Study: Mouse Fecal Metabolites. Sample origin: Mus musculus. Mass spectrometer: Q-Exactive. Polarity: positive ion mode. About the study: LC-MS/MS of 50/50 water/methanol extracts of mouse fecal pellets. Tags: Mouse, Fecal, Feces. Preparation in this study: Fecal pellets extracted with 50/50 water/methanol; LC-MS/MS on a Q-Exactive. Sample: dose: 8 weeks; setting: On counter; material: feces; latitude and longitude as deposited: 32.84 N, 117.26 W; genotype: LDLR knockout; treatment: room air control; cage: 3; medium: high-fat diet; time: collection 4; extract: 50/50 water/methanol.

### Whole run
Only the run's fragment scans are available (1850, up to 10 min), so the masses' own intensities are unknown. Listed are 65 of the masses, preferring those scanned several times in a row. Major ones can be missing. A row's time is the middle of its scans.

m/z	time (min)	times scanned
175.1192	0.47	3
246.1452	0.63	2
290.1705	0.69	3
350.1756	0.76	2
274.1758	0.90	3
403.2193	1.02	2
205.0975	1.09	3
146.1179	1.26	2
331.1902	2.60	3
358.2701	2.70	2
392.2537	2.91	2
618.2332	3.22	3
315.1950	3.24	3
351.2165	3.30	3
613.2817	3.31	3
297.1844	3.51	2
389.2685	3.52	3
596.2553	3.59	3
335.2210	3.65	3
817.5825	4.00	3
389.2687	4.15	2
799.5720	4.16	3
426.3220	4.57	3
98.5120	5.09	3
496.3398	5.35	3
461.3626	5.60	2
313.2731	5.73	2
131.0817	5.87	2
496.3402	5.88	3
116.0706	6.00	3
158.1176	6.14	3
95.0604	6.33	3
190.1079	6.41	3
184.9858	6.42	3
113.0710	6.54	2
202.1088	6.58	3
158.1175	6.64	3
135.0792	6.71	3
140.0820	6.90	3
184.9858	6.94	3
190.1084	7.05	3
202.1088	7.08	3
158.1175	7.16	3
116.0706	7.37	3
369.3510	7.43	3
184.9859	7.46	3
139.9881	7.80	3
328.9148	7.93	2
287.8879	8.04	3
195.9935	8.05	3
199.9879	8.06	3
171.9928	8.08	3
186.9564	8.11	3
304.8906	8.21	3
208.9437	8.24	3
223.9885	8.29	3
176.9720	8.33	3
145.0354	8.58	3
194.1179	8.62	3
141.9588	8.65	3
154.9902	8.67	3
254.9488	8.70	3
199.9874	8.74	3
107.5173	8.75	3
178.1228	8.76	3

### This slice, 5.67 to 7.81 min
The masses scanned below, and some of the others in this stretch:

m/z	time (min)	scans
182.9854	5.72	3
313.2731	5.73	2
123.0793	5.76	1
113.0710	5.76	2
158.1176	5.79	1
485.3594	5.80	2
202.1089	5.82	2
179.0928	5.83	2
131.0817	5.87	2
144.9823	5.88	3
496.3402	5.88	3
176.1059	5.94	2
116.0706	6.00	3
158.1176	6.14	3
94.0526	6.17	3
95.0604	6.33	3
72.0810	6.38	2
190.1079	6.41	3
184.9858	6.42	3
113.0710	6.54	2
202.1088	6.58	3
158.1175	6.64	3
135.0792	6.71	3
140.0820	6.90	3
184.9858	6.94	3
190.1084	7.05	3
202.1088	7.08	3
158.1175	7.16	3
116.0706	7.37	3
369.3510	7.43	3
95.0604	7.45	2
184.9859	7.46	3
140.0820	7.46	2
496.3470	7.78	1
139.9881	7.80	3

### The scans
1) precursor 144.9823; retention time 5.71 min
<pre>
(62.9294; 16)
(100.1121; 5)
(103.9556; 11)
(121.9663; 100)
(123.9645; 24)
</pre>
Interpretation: Reads as inorganic or metal-containing ion. Confidence 0.80.

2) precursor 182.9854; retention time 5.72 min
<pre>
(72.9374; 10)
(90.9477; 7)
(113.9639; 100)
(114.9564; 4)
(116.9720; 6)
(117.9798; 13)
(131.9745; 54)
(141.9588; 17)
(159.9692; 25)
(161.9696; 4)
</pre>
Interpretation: Reads as inorganic or metal-containing ion. Confidence 0.80.

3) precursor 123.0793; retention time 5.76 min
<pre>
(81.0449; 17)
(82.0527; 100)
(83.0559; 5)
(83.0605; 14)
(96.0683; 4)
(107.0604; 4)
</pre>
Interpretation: By mass alone: 83.0605 C4H7N2+, 81.0449 C4H5N2+.

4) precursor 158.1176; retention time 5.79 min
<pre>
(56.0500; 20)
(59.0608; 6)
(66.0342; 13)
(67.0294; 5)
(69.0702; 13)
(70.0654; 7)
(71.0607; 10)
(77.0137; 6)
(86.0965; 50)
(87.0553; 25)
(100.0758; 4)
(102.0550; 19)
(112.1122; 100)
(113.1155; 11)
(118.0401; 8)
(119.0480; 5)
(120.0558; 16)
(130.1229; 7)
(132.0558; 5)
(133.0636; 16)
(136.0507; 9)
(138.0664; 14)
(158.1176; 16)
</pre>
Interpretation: Likely formula C8H15NO2 ([M+H]+, ion C8H16NO2+). Confidence 0.85.
Ranked candidates for C8H15NO2 [M+H]+:
- 2-methyl-4-(2-methylpropyl)-1,3-oxazolidin-5-one, CC(C)CC1NC(C)OC1=O, p=19%
- not listed, p=81%
Peaks:
- 158.1176 precursor
- 130.1229 C7H16NO+ (CO lost)
- 112.1122 C7H14N+ (CH2O2 lost)
- 102.0550 C4H8NO2+ (C4H8 lost)
- 100.0758 C5H10NO+ (C3H6O lost)
- 86.0965 C5H12N+ (C3H4O2 lost)
- 70.0654 C4H8N+ (C4H8O2 lost)
- 69.0702 C5H9+ (C3H7NO2 lost)
- 66.0342 C4H4N+
- 56.0500 C3H6N+

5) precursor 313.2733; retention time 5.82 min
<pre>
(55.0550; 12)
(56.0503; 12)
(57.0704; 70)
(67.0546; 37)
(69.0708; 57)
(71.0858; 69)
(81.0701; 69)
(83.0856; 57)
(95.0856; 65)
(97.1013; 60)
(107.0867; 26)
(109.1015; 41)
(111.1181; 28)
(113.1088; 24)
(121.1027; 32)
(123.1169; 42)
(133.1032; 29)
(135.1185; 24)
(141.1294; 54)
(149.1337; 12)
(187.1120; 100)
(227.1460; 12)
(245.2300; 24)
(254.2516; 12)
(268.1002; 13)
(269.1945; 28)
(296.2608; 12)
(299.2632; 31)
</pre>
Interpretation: Likely formula C19H36O3 ([M+H]+, ion C19H37O3+). Confidence 0.70.
Peaks:
- 149.1337 C11H17+
- 123.1169 C9H15+
- 111.1181 C8H15+
- 109.1015 C8H13+
- 107.0867 C8H11+
- 97.1013 C7H13+
- 95.0856 C7H11+
- 83.0856 C6H11+
- 81.0701 C6H9+
- 71.0858 C5H11+
- 69.0708 C5H9+
- 67.0546 C5H7+
- 57.0704 C4H9+
- 55.0550 C4H7+

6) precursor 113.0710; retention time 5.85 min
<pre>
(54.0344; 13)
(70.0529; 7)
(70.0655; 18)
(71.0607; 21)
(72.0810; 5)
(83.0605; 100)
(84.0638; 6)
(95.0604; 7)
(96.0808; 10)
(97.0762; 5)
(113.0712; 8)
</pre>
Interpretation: Likely formula C5H8N2O ([M+H]+, ion C5H9N2O+). Confidence 0.78.
Peaks:
- 113.0712 precursor
- 95.0604 C5H7N2+ (H2O lost)
- 83.0605 C4H7N2+ (CH2O lost)
- 71.0607 C3H7N2+ (C2H2O lost)
- 70.0655 C4H8N+ (HNCO lost)
- 54.0344 C3H4N+ (C2H5NO lost)

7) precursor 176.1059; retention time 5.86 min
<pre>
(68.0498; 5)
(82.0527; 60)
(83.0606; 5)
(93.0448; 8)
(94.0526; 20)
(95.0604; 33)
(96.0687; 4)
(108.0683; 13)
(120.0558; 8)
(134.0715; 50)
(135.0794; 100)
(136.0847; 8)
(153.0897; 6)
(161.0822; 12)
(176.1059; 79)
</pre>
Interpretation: Tentative composition C11H14NO+. The call may need more than this one scan. Confidence 0.57.
Peaks:
- 176.1059 precursor
- 135.0794 C9H11O+ (C2H3N lost)
- 134.0715 C9H10O+•
- 68.0498 C4H6N+

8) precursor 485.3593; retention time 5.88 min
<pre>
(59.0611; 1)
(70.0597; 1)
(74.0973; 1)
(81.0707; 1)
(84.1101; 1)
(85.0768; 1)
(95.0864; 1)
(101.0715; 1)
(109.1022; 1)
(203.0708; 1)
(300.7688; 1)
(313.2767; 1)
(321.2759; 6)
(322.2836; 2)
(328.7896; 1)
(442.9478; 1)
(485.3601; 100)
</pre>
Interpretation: Tentative composition C31H49O4+. A better scan would help confirm this.

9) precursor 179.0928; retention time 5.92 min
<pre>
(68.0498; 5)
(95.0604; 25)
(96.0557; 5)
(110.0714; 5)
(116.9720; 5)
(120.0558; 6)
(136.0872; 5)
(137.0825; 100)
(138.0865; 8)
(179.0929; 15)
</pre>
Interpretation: Likely formula C8H10N4O ([M+H]+, ion C8H11N4O+). Confidence 0.85.
Peaks:
- 179.0929 precursor
- 137.0825 C6H9N4+ (C2H2O lost)
- 136.0872 C7H10N3+ (HNCO lost)
- 120.0558 C6H6N3+ (C2H5NO lost)
- 110.0714 C5H8N3+ (C3H3NO lost)
- 96.0557 C4H6N3+ (C4H5NO lost)
- 95.0604 C5H7N2+ (C3H4N2O lost)
- 68.0498 C4H6N+

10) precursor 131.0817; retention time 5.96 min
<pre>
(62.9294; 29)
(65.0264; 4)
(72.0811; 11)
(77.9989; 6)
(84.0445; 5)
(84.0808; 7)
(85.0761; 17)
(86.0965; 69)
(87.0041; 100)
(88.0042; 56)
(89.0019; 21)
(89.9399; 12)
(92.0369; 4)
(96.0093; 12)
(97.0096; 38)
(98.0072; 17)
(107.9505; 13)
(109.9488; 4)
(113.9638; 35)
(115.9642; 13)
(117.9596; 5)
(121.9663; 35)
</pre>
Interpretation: Composition C5H11N2O2+; not identified further. A better scan would help confirm this. Some main peaks are unassigned, so the spectrum may be mixed.

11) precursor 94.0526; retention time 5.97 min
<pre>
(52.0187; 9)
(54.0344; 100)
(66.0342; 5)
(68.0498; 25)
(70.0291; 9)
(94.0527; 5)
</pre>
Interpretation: By mass alone: 66.0342 C4H4N+, 54.0344 C3H4N+, 52.0187 C3H2N+.

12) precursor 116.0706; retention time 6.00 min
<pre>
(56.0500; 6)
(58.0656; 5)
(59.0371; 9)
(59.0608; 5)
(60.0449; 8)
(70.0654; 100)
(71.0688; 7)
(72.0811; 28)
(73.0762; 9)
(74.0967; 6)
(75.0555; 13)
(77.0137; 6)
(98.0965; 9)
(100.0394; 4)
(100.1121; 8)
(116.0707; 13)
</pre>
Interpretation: Likely Proline, O=C(O)C1CCCN1 (C5H9NO2, [M+H]+). Confidence 0.71. Class: Carboxylic acids and derivatives.
Ranked candidates for C5H9NO2 [M+H]+:
- Proline, O=C(O)C1CCCN1, p=71%
- 2-(prop-1-enylamino)acetic acid, CC=CNCC(=O)O, p=5%
- not listed, p=24%
Peaks:
- 116.0707 precursor
- 100.0394 C4H6NO2+ (CH4 lost)
- 72.0811 C4H10N+ (CO2 lost)
- 70.0654 C4H8N+ pyrrolinium (proline/pyrrolidine immonium)
- 60.0449 C2H6NO+ (C3H4O lost)
- 58.0656 C3H8N+ (C2H2O2 lost)
- 56.0500 C3H6N+ (C2H4O2 lost)

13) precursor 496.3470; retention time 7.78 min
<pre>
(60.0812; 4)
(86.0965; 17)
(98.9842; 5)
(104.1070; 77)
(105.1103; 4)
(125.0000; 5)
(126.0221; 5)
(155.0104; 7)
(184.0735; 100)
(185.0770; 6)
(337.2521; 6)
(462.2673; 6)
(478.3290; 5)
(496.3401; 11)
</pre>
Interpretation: By mass alone: 104.1070 C5H14NO+, 86.0965 C5H12N+. Commonly read as 104.1070 (choline), though other structures fit.

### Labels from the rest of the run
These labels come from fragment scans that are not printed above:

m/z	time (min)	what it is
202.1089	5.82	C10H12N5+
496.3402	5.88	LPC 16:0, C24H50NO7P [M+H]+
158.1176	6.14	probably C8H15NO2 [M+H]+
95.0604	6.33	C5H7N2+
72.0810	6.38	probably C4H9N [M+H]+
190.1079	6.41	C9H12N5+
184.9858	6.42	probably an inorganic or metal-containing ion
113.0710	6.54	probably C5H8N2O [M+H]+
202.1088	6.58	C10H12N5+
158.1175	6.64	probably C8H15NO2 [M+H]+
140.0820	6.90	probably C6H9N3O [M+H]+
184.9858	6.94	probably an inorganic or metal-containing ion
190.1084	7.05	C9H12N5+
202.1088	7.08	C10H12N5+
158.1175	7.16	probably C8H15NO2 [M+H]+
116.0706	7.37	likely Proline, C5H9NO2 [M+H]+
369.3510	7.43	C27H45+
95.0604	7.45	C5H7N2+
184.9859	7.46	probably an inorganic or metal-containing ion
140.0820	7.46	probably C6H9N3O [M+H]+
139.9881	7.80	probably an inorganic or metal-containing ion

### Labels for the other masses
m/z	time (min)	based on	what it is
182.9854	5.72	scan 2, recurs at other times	probably an inorganic or metal-containing ion (perhaps background, or a peak's tail)
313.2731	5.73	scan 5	probably C19H36O3 [M+H]+
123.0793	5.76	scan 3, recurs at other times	unknown (perhaps background, or a peak's tail)
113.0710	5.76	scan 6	probably C5H8N2O [M+H]+
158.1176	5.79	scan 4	probably C8H15NO2 [M+H]+
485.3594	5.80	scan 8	tentatively C31H49O4+
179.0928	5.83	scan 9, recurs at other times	probably C8H10N4O [M+H]+ (perhaps background, or a peak's tail)
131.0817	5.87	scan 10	probably C5H11N2O2+ (the spectrum may be mixed)
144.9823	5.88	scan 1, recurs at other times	probably an inorganic or metal-containing ion (perhaps background, or a peak's tail)
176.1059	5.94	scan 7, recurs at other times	tentatively C11H14NO+ (perhaps background, or a peak's tail)
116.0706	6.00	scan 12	likely Proline, C5H9NO2 [M+H]+
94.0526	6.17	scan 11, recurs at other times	unknown (perhaps background, or a peak's tail)
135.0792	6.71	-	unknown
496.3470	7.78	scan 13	unknown